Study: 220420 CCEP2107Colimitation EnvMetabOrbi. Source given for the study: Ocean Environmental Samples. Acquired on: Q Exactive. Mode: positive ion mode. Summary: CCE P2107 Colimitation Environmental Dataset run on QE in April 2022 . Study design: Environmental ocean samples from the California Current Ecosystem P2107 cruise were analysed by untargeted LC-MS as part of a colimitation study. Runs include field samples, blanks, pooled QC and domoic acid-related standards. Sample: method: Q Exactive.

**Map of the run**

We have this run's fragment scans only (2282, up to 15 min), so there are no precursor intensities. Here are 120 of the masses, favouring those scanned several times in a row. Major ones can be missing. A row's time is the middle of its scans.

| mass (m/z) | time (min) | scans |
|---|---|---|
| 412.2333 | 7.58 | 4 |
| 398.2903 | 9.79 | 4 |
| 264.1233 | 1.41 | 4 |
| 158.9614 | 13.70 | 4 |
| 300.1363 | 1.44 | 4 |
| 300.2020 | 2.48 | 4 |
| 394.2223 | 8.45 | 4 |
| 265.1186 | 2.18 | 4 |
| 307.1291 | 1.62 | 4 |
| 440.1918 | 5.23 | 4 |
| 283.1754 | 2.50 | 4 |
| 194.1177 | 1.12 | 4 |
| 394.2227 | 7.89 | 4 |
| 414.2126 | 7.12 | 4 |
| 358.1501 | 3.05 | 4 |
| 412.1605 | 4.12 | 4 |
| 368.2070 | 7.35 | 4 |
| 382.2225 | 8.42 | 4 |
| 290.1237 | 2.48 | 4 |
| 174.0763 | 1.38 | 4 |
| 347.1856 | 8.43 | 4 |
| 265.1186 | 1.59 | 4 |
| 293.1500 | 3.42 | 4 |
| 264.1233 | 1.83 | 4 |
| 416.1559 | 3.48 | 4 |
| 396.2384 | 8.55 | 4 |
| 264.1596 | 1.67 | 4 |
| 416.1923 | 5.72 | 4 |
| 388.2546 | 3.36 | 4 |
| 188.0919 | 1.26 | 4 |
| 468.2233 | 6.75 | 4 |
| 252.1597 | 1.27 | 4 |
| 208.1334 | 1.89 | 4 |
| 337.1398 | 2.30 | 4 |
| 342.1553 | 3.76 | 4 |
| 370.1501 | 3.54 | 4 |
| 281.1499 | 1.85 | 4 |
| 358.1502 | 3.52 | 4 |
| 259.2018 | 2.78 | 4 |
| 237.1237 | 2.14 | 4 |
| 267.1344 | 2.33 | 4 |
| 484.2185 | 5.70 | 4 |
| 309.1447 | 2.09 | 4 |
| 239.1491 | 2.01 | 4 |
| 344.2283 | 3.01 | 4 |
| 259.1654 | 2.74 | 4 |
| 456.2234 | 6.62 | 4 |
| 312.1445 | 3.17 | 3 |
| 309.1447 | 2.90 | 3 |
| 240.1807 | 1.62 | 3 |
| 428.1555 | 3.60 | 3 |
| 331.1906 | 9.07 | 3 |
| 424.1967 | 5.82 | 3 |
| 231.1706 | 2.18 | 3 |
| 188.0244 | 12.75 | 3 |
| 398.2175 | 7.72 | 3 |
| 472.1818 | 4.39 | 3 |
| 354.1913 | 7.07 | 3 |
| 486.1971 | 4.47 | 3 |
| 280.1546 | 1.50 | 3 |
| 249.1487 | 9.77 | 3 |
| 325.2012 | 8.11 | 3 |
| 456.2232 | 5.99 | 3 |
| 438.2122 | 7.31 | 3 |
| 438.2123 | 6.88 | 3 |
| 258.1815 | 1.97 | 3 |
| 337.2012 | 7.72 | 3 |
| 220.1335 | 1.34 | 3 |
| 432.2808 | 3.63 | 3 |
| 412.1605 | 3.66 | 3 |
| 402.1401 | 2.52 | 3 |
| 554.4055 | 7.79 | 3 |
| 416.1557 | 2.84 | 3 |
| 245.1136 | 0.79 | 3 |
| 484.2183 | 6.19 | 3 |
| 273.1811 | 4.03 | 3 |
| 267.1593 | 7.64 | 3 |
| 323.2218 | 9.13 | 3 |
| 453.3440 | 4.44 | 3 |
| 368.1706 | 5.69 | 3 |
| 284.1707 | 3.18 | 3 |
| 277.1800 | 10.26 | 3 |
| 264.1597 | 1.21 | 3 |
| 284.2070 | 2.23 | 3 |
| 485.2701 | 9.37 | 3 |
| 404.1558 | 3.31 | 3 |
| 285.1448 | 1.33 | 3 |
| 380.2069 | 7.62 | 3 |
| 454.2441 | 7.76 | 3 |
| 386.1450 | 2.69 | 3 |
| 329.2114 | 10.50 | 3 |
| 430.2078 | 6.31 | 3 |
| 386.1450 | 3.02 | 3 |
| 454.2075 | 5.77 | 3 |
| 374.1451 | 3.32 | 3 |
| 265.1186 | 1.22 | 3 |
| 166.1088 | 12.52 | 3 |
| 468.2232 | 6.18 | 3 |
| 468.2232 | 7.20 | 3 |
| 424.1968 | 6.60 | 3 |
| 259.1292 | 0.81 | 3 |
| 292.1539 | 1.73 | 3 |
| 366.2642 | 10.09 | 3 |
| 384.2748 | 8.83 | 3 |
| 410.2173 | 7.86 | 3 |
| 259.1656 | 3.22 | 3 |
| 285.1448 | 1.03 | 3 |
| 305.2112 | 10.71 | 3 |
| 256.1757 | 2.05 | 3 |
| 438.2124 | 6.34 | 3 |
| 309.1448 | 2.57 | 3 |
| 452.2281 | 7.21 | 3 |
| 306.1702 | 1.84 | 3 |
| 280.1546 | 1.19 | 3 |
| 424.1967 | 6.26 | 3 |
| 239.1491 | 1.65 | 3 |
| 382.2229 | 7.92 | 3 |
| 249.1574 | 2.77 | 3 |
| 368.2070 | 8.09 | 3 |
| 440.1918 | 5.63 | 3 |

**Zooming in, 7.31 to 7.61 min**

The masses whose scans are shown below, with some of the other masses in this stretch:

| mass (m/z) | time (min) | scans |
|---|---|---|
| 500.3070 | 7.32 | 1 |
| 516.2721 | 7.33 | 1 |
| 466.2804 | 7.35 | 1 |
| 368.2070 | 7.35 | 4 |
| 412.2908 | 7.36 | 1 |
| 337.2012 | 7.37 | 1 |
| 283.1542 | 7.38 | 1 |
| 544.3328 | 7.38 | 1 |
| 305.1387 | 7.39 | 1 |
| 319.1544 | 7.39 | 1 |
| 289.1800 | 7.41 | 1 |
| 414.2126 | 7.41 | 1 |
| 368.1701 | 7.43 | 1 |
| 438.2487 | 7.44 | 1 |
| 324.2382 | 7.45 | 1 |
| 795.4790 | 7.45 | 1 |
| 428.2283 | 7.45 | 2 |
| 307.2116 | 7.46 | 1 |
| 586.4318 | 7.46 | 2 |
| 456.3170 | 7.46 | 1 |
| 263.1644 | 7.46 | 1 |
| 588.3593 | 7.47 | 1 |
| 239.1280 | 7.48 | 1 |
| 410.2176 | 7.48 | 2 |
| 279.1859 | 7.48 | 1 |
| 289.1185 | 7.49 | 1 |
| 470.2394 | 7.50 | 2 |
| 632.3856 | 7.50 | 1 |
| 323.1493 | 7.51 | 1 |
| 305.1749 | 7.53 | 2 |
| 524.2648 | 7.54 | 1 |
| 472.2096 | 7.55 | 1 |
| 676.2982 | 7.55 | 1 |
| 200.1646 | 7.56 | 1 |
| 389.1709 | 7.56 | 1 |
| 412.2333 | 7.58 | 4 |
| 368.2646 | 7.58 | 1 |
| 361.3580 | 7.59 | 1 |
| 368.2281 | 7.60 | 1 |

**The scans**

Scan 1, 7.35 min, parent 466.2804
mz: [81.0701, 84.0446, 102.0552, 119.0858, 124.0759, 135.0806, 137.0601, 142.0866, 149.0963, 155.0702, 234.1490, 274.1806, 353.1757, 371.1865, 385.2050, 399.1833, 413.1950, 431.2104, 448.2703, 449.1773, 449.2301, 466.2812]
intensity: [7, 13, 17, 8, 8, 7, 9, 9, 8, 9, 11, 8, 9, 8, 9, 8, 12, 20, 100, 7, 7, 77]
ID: Ion formula C25H40NO7+; adduct and structure open.
Peak assignments:
466.2812 = C25H40NO7+ (precursor)
448.2703 = C25H38NO6+ loss of H2O
371.1865 = C22H27O5+
353.1757 = C22H25O4+
274.1806 = C17H24NO2+
234.1490 = C14H20NO2+
155.0702 = C8H11O3+
149.0963 = C10H13O+
142.0866 = C7H12NO2+
137.0601 = C8H9O2+
135.0806 = C9H11O+
124.0759 = C7H10NO+
119.0858 = C9H11+
102.0552 = C4H8NO2+
84.0446 = C4H6NO+
81.0701 = C6H9+

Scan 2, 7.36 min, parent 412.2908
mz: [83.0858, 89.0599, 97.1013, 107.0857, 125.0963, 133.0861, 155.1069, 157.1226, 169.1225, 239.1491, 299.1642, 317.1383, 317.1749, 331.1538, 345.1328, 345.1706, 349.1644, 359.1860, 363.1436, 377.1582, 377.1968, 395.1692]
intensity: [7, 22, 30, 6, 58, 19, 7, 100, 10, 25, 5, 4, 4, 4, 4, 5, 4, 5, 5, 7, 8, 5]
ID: C19H42NO8+; most likely C19H38O8 as [M+NH4]+. No structure assigned.
Peak assignments:
239.1491 = C10H23O6+
169.1225 = C10H17O2+
157.1226 = C9H17O2+
155.1069 = C9H15O2+
125.0963 = C8H13O+
107.0857 = C8H11+
97.1013 = C7H13+
89.0599 = C4H9O2+
83.0858 = C6H11+

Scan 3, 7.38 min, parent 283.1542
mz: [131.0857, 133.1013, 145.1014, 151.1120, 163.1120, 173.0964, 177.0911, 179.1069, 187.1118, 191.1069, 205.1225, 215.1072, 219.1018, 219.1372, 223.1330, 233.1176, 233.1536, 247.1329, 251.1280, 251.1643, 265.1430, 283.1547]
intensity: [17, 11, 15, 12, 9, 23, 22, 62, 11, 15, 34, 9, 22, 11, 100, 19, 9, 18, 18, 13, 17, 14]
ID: Ion formula C15H23O5+; adduct and structure open.
Peak assignments:
283.1547 = C15H23O5+ (precursor)
265.1430 = C15H21O4+ loss of H2O
251.1280 = C14H19O4+ loss of CH4O
247.1329 = C15H19O3+ loss of 2 H2O
233.1176 = C14H17O3+
223.1330 = C13H19O3+ loss of C2H4O2
219.1018 = C13H15O3+
215.1072 = C14H15O2+
205.1225 = C13H17O2+ loss of C2H6O3
191.1069 = C12H15O2+ loss of C3H8O3
187.1118 = C13H15O+
179.1069 = C11H15O2+
177.0911 = C11H13O2+
173.0964 = C12H13O+
163.1120 = C11H15O+
151.1120 = C10H15O+
145.1014 = C11H13+
131.0857 = C10H11+

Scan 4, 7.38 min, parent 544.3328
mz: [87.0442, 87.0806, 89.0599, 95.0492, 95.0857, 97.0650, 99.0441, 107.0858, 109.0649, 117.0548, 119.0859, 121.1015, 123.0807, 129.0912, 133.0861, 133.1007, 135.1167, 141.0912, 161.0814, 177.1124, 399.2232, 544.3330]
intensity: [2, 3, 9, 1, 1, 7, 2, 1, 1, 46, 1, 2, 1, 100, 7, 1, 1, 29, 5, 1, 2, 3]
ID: C24H50NO12+; most likely C24H46O12 as [M+NH4]+. No structure assigned.
Peak assignments:
544.3330 = C24H50NO12+ (precursor)
161.0814 = C7H13O4+
141.0912 = C8H13O2+
129.0912 = C7H13O2+
117.0548 = C5H9O3+
97.0650 = C6H9O+
89.0599 = C4H9O2+

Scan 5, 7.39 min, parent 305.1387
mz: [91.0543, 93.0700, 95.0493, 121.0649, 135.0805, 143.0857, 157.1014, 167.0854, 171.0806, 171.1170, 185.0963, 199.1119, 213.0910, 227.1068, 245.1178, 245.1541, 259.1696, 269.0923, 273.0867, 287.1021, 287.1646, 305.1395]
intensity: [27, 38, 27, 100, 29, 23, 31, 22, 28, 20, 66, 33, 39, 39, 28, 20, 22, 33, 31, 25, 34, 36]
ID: Ion formula C17H21O5+; adduct and structure open.
Peak assignments:
305.1395 = C17H21O5+ (precursor)
245.1178 = C15H17O3+ loss of C2H4O2
227.1068 = C15H15O2+ loss of C2H6O3
213.0910 = C14H13O2+ loss of C3H8O3
199.1119 = C14H15O+
185.0963 = C13H13O+
171.1170 = C13H15+
171.0806 = C12H11O+
167.0854 = C13H11+
157.1014 = C12H13+
143.0857 = C11H11+
135.0805 = C9H11O+
121.0649 = C8H9O+
95.0493 = C6H7O+
93.0700 = C7H9+
91.0543 = C7H7+

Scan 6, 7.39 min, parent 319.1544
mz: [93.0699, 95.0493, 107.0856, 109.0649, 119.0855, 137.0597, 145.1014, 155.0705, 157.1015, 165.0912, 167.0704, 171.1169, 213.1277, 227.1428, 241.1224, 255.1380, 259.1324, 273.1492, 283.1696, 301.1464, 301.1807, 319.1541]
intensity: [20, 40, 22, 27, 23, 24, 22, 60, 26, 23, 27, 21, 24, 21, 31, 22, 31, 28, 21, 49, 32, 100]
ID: Ion formula C18H23O5+; adduct and structure open.
Peak assignments:
319.1541 = C18H23O5+ (precursor)
273.1492 = C17H21O3+ loss of CH2O2
259.1324 = C16H19O3+ loss of C2H4O2
255.1380 = C17H19O2+ loss of CH2O2 + H2O
241.1224 = C16H17O2+ loss of C2H6O3
227.1428 = C16H19O+ loss of C2H4O4
213.1277 = C15H17O+
171.1169 = C13H15+
167.0704 = C9H11O3+
165.0912 = C10H13O2+
157.1015 = C12H13+
155.0705 = C8H11O3+
145.1014 = C11H13+
137.0597 = C8H9O2+
119.0855 = C9H11+
109.0649 = C7H9O+
107.0856 = C8H11+
95.0493 = C6H7O+
93.0699 = C7H9+

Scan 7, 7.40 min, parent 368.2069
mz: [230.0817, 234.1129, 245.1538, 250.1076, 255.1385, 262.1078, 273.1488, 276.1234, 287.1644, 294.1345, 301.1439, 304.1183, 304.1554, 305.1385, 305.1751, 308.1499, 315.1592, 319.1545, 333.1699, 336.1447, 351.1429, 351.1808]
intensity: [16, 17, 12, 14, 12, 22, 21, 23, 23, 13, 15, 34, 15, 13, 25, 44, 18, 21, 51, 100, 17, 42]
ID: Ion formula C19H30NO6+; adduct and structure open.
Peak assignments:
351.1808 = C19H27O6+ loss of NH3
333.1699 = C19H25O5+ loss of H2O + NH3
319.1545 = C18H23O5+
315.1592 = C19H23O4+ loss of 2 H2O + NH3
308.1499 = C16H22NO5+ loss of C3H8O
305.1751 = C18H25O4+ loss of CH5NO2
305.1385 = C17H21O5+
304.1554 = C17H22NO4+
301.1439 = C18H21O4+
294.1345 = C15H20NO5+ loss of C4H10O
287.1644 = C18H23O3+
273.1488 = C17H21O3+
255.1385 = C17H19O2+
250.1076 = C13H16NO4+
245.1538 = C16H21O2+
234.1129 = C13H16NO3+

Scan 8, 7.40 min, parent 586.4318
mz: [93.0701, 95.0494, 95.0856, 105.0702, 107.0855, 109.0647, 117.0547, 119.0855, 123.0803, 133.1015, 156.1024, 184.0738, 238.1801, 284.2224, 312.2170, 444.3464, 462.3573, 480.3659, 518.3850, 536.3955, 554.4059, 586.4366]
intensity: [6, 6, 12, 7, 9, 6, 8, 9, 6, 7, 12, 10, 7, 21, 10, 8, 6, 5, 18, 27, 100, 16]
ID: C32H60NO8+; most likely C32H59NO8 as [M+H]+. No structure assigned.
Peak assignments:
586.4366 = C32H60NO8+ (precursor)
554.4059 = C31H56NO7+ loss of CH4O
536.3955 = C31H54NO6+
518.3850 = C31H52NO5+
312.2170 = C17H30NO4+
284.2224 = C16H30NO3+
238.1801 = C14H24NO2+
156.1024 = C8H14NO2+
123.0803 = C8H11O+
119.0855 = C9H11+
117.0547 = C5H9O3+
109.0647 = C7H9O+
107.0855 = C8H11+
105.0702 = C8H9+
95.0856 = C7H11+
95.0494 = C6H7O+
93.0701 = C7H9+

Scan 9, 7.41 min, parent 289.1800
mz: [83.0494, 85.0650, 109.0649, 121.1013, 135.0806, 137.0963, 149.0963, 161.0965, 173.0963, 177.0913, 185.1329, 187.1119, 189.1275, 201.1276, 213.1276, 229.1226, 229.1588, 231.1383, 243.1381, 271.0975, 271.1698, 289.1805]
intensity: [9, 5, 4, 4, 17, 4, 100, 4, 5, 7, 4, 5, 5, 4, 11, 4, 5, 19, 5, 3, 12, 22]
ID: Ion formula C18H25O3+; adduct and structure open.
Peak assignments:
289.1805 = C18H25O3+ (precursor)
271.1698 = C18H23O2+ loss of H2O
243.1381 = C16H19O2+ loss of C2H6O
231.1383 = C15H19O2+ loss of C3H6O
229.1588 = C16H21O+ loss of C2H4O2
213.1276 = C15H17O+ loss of C3H8O2
189.1275 = C13H17O+
187.1119 = C13H15O+
177.0913 = C11H13O2+
173.0963 = C12H13O+
149.0963 = C10H13O+
137.0963 = C9H13O+
135.0806 = C9H11O+
109.0649 = C7H9O+
85.0650 = C5H9O+
83.0494 = C5H7O+

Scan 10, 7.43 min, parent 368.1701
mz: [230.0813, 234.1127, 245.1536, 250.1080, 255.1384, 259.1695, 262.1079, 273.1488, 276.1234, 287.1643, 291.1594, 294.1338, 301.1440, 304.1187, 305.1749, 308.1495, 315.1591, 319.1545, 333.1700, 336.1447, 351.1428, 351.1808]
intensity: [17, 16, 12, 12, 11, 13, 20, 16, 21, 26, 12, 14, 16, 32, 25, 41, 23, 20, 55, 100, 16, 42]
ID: C18H26NO7+; most likely C18H25NO7 as [M+H]+. No structure assigned.
Peak assignments:
336.1447 = C17H22NO6+ loss of CH4O
308.1495 = C16H22NO5+ loss of C2H4O2
304.1187 = C16H18NO5+
294.1338 = C15H20NO5+ loss of C3H6O2
291.1594 = C17H23O4+ loss of CH3NO3
276.1234 = C15H18NO4+ loss of C3H8O3
273.1488 = C17H21O3+ loss of CH5NO4
262.1079 = C14H16NO4+
259.1695 = C17H23O2+
255.1384 = C17H19O2+
250.1080 = C13H16NO4+
245.1536 = C16H21O2+
234.1127 = C13H16NO3+

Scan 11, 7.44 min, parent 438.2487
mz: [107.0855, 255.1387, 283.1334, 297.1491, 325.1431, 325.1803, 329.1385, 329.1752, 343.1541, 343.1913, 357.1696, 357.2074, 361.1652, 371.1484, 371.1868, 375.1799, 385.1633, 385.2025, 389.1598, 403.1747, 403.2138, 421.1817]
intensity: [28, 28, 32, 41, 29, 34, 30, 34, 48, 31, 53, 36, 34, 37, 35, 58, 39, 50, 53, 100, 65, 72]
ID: C23H36NO7+; most likely C23H32O7 as [M+NH4]+. No structure assigned.
Peak assignments:
385.2025 = C23H29O5+ loss of 2 H2O + NH3
375.1799 = C21H27O6+
371.1868 = C22H27O5+
361.1652 = C20H25O6+
357.2074 = C22H29O4+
357.1696 = C21H25O5+
343.1913 = C21H27O4+
343.1541 = C20H23O5+
329.1752 = C20H25O4+
325.1803 = C21H25O3+
325.1431 = C20H21O4+
107.0855 = C8H11+

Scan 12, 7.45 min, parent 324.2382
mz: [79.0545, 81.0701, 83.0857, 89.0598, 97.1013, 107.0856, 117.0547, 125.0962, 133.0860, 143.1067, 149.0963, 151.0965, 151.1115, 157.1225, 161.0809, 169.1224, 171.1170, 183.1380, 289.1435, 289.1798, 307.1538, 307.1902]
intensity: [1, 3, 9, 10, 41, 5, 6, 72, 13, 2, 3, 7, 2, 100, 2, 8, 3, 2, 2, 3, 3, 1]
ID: C15H34NO6+; most likely C15H30O6 as [M+NH4]+. No structure assigned.
Peak assignments:
169.1224 = C10H17O2+
157.1225 = C9H17O2+
151.0965 = C6H15O4+
125.0962 = C8H13O+
117.0547 = C5H9O3+
107.0856 = C8H11+
97.1013 = C7H13+
89.0598 = C4H9O2+
83.0857 = C6H11+

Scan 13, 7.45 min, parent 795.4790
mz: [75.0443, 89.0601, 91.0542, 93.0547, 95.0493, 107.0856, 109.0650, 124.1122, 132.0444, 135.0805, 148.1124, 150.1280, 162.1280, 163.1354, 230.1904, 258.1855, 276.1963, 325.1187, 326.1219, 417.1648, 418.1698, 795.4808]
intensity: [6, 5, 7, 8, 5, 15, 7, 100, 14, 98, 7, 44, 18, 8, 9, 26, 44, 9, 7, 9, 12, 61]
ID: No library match. Formula: undetermined. Fragments with one fitting formula: 162.1280 C11H16N+, 150.1280 C10H16N+, 148.1124 C10H14N+, 135.0805 C9H11O+, 124.1122 C8H14N+, 109.0650 C7H9O+, 107.0856 C8H11+, 95.0493 C6H7O+, 93.0547 C3H9O3+, 91.0542 C7H7+, 89.0601 C4H9O2+, 75.0443 C3H7O2+.

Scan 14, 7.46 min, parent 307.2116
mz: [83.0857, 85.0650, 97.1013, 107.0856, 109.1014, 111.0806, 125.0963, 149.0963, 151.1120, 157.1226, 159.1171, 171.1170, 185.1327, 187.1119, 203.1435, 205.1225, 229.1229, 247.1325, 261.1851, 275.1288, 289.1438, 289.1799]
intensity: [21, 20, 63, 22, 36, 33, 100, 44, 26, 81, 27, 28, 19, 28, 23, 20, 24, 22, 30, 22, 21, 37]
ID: C15H31O6+; most likely C15H30O6 as [M+H]+. No structure assigned.
Peak assignments:
205.1225 = C13H17O2+
203.1435 = C14H19O+
159.1171 = C12H15+
157.1226 = C9H17O2+
151.1120 = C10H15O+
149.0963 = C10H13O+
125.0963 = C8H13O+
111.0806 = C7H11O+
109.1014 = C8H13+
107.0856 = C8H11+
97.1013 = C7H13+
85.0650 = C5H9O+
83.0857 = C6H11+

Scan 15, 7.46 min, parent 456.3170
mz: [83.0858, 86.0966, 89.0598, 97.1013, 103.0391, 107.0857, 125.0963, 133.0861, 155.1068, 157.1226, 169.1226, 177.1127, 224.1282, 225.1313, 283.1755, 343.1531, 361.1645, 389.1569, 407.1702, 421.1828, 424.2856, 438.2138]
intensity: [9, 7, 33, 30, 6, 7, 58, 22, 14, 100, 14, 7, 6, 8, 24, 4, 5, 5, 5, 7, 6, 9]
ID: C21H46NO9+; most likely C21H42O9 as [M+NH4]+. No structure assigned.
Peak assignments:
283.1755 = C12H27O7+
224.1282 = C12H18NO3+
177.1127 = C8H17O4+
169.1226 = C10H17O2+
157.1226 = C9H17O2+
155.1068 = C9H15O2+
125.0963 = C8H13O+
107.0857 = C8H11+
103.0391 = C4H7O3+
97.1013 = C7H13+
89.0598 = C4H9O2+
83.0858 = C6H11+

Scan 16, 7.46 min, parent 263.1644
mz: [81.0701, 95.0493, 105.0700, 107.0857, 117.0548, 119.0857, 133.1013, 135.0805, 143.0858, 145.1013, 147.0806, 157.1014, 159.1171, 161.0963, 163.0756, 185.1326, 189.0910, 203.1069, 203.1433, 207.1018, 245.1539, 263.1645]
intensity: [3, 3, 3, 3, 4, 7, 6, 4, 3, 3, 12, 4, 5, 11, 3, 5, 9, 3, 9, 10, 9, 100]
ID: Ion formula C16H23O3+; adduct and structure open.
Peak assignments:
263.1645 = C16H23O3+ (precursor)
245.1539 = C16H21O2+ loss of H2O
207.1018 = C12H15O3+ loss of C4H8
203.1433 = C14H19O+ loss of C2H4O2
203.1069 = C13H15O2+ loss of C3H8O
189.0910 = C12H13O2+ loss of C4H10O
185.1326 = C14H17+ loss of C2H6O3
163.0756 = C10H11O2+
161.0963 = C11H13O+
159.1171 = C12H15+
157.1014 = C12H13+
147.0806 = C10H11O+
145.1013 = C11H13+
143.0858 = C11H11+
135.0805 = C9H11O+
119.0857 = C9H11+
117.0548 = C5H9O3+
107.0857 = C8H11+
105.0700 = C8H9+
95.0493 = C6H7O+
81.0701 = C6H9+

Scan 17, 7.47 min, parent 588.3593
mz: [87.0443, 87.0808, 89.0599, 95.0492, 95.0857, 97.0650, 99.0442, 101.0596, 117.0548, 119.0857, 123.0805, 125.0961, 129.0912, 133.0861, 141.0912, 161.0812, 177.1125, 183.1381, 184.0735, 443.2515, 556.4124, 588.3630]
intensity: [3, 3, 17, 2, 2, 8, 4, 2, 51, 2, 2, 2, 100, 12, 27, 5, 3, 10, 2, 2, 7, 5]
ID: C26H54NO13+; most likely C26H50O13 as [M+NH4]+. No structure assigned.
Peak assignments:
588.3630 = C26H54NO13+ (precursor)
183.1381 = C11H19O2+
161.0812 = C7H13O4+
141.0912 = C8H13O2+
129.0912 = C7H13O2+
117.0548 = C5H9O3+
97.0650 = C6H9O+
89.0599 = C4H9O2+

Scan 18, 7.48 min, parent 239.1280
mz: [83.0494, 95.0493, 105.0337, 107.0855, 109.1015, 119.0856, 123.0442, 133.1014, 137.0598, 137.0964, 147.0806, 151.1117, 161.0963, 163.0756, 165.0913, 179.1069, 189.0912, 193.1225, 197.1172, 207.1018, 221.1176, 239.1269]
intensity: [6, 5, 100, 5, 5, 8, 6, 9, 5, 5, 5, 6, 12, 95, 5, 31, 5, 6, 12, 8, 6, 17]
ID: C13H19O4+; most likely C13H18O4 as [M+H]+. No structure assigned.
Peak assignments:
239.1269 = C13H19O4+ (precursor)
221.1176 = C13H17O3+ loss of H2O
207.1018 = C12H15O3+ loss of CH4O
197.1172 = C11H17O3+ loss of C2H2O
193.1225 = C12H17O2+ loss of CH2O2
189.0912 = C12H13O2+
179.1069 = C11H15O2+ loss of C2H4O2
165.0913 = C10H13O2+ loss of C3H6O2
163.0756 = C10H11O2+ loss of C3H8O2
161.0963 = C11H13O+ loss of C2H6O3
151.1117 = C10H15O+ loss of C3H4O3
147.0806 = C10H11O+ loss of C3H8O3
137.0964 = C9H13O+
137.0598 = C8H9O2+
123.0442 = C7H7O2+
119.0856 = C9H11+
109.1015 = C8H13+
107.0855 = C8H11+
105.0337 = C7H5O+
95.0493 = C6H7O+
83.0494 = C5H7O+

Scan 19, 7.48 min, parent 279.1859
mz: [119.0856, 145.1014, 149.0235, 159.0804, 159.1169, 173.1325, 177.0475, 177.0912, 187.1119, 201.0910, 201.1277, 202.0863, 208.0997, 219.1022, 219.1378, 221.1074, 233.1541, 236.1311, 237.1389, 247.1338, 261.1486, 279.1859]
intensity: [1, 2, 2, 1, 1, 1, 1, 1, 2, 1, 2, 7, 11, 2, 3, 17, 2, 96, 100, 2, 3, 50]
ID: C19H23N2+; most likely C19H22N2 as [M+H]+. No structure assigned.
Peak assignments:
279.1859 = C19H23N2+ (precursor)
237.1389 = C16H17N2+ loss of C3H6
236.1311 = C16H16N2+•
221.1074 = C15H13N2+ loss of C4H10
208.0997 = C14H12N2+•
Structure candidates for C19H22N2 [M+H]+, most likely first:
CCN(c1ccc(-c2cc3ccccc3[nH]2)cc1)C(C)C (in silico): 10%
something else: 90%

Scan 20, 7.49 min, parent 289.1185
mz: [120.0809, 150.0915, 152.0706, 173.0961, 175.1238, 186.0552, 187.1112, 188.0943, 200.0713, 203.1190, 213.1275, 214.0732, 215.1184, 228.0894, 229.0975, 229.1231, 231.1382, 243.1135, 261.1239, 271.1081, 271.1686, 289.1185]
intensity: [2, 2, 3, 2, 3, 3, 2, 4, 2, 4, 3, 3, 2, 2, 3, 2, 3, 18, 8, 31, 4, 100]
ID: C15H17N2O4+; most likely C15H16N2O4 as [M+H]+. No structure assigned.
Peak assignments:
289.1185 = C15H17N2O4+ (precursor)
271.1081 = C15H15N2O3+ loss of H2O
261.1239 = C14H17N2O3+ loss of CO
243.1135 = C14H15N2O2+ loss of CH2O2
229.0975 = C13H13N2O2+ loss of C2H4O2
215.1184 = C13H15N2O+ loss of C2H2O3
203.1190 = C12H15N2O+ loss of C3H2O3
200.0713 = C12H10NO2+ loss of C3H7NO2
188.0943 = C11H12N2O+•
187.1112 = C13H15O+
186.0552 = C11H8NO2+
175.1238 = C11H15N2+
173.0961 = C12H13O+
152.0706 = C8H10NO2+
150.0915 = C9H12NO+
120.0809 = C8H10N+

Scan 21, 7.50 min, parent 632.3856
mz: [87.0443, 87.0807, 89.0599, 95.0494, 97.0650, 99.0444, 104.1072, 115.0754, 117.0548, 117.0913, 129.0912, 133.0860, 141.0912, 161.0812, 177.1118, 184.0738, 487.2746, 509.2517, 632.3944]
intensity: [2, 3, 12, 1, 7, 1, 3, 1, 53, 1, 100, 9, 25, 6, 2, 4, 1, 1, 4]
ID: C28H58NO14+; most likely C28H54O14 as [M+NH4]+. No structure assigned.
Peak assignments:
161.0812 = C7H13O4+
141.0912 = C8H13O2+
129.0912 = C7H13O2+
117.0548 = C5H9O3+
97.0650 = C6H9O+
89.0599 = C4H9O2+

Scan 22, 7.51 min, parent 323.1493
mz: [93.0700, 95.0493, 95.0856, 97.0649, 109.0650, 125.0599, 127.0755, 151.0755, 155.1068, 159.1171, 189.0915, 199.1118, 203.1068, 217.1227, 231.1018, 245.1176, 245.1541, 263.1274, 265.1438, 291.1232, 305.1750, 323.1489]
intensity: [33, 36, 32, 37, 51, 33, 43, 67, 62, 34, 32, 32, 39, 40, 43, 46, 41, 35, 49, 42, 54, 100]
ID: Elutes with scan 19, and together they fit one molecule, C19H22N2, as [M+H]+ there and [M+2Na-H]+ here. Going by this scan only: Ion formula C17H23O6+; adduct and structure open.
Peak assignments:
323.1489 = C17H23O6+ (precursor)
291.1232 = C16H19O5+ loss of CH4O
265.1438 = C15H21O4+ loss of C2H2O2
263.1274 = C15H19O4+ loss of C2H4O2
245.1541 = C16H21O2+ loss of CH2O4
245.1176 = C15H17O3+ loss of C2H6O3
231.1018 = C14H15O3+ loss of C3H8O3
217.1227 = C14H17O2+
203.1068 = C13H15O2+
199.1118 = C14H15O+
189.0915 = C12H13O2+
159.1171 = C12H15+
155.1068 = C9H15O2+
151.0755 = C9H11O2+
127.0755 = C7H11O2+
125.0599 = C7H9O2+
109.0650 = C7H9O+
97.0649 = C6H9O+
95.0856 = C7H11+
95.0493 = C6H7O+
93.0700 = C7H9+

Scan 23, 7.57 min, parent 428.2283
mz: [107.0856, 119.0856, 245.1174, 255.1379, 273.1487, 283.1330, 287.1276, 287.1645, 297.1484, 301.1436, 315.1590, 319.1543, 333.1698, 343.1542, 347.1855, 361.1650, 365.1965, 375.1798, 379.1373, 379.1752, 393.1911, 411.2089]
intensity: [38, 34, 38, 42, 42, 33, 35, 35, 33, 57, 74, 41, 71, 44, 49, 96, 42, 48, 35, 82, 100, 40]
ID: C21H34NO8+; most likely C21H30O8 as [M+NH4]+. No structure assigned.
Peak assignments:
393.1911 = C21H29O7+ loss of H2O + NH3
379.1752 = C20H27O7+
375.1798 = C21H27O6+ loss of 2 H2O + NH3
365.1965 = C20H29O6+ loss of CH5NO2
361.1650 = C20H25O6+
347.1855 = C20H27O5+
343.1542 = C20H23O5+
333.1698 = C19H25O5+
319.1543 = C18H23O5+
315.1590 = C19H23O4+
301.1436 = C18H21O4+
297.1484 = C19H21O3+
287.1645 = C18H23O3+
283.1330 = C18H19O3+
119.0856 = C9H11+
107.0856 = C8H11+

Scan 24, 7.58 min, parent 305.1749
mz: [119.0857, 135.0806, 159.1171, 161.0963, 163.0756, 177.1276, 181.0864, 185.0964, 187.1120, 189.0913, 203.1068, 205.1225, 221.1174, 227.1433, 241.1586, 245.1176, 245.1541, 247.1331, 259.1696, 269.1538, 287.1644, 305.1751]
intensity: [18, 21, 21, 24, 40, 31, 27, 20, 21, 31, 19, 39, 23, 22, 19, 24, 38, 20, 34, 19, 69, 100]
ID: Ion formula C18H25O4+; adduct and structure open.
Peak assignments:
305.1751 = C18H25O4+ (precursor)
287.1644 = C18H23O3+ loss of H2O
269.1538 = C18H21O2+ loss of 2 H2O
259.1696 = C17H23O2+ loss of CH2O2
247.1331 = C15H19O3+ loss of C3H6O
245.1541 = C16H21O2+ loss of C2H4O2
245.1176 = C15H17O3+ loss of C3H8O
241.1586 = C17H21O+ loss of CH2O2 + H2O
227.1433 = C16H19O+ loss of C2H6O3
221.1174 = C13H17O3+ loss of C5H8O
205.1225 = C13H17O2+
203.1068 = C13H15O2+
189.0913 = C12H13O2+
187.1120 = C13H15O+
185.0964 = C13H13O+
181.0864 = C10H13O3+
177.1276 = C12H17O+
163.0756 = C10H11O2+
161.0963 = C11H13O+
159.1171 = C12H15+
135.0806 = C9H11O+
119.0857 = C9H11+

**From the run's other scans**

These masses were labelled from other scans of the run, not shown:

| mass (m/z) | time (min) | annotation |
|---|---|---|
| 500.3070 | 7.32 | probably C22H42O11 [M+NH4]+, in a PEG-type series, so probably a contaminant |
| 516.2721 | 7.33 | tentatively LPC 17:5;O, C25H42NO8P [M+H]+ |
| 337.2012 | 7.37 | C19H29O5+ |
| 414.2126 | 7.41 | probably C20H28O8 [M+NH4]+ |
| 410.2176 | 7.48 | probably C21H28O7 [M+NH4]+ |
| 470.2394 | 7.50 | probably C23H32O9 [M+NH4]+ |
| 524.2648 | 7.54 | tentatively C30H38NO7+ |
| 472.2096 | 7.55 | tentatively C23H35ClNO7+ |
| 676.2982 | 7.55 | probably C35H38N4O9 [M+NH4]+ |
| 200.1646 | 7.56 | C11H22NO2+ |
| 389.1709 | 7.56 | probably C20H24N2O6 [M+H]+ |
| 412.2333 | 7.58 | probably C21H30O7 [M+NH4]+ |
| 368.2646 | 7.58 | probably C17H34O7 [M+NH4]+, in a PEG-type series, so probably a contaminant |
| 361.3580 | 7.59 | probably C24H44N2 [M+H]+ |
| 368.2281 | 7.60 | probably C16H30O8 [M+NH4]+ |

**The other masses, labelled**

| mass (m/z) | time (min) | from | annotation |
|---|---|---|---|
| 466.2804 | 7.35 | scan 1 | C25H40NO7+ |
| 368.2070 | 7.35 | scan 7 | C19H30NO6+ |
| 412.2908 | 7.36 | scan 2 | probably C19H38O8 [M+NH4]+, in a PEG-type series, so probably a contaminant |
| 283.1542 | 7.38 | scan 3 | C15H23O5+ |
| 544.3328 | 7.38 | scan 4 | probably C24H46O12 [M+NH4]+, in a PEG-type series, so probably a contaminant |
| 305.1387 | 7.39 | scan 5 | C17H21O5+ |
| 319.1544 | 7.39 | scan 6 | C18H23O5+ |
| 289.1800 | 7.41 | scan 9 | C18H25O3+ |
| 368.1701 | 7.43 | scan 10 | probably C18H25NO7 [M+H]+ |
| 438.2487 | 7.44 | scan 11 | probably C23H32O7 [M+NH4]+ |
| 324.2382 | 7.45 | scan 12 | probably C15H30O6 [M+NH4]+, in a PEG-type series, so probably a contaminant |
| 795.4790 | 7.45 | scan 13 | not assigned |
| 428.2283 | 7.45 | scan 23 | probably C21H30O8 [M+NH4]+ |
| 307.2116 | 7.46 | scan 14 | probably C15H30O6 [M+H]+ |
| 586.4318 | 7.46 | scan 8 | probably C32H59NO8 [M+H]+ |
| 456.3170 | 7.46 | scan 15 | probably C21H42O9 [M+NH4]+, in a PEG-type series, so probably a contaminant |
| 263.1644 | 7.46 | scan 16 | C16H23O3+ |
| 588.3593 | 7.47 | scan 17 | probably C26H50O13 [M+NH4]+, in a PEG-type series, so probably a contaminant |
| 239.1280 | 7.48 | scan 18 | probably C13H18O4 [M+H]+ |
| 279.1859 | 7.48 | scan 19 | probably C19H22N2 [M+H]+ |
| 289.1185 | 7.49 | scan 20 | probably C15H16N2O4 [M+H]+ |
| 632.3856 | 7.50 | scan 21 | probably C28H54O14 [M+NH4]+, in a PEG-type series, so probably a contaminant |
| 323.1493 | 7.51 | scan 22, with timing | C17H23O6+, though it may just be [M+2Na-H]+ of the molecule that gives 279.1859 (C19H22N2) |
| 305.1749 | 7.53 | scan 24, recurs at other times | C18H25O4+ (perhaps background, or a peak's tail) |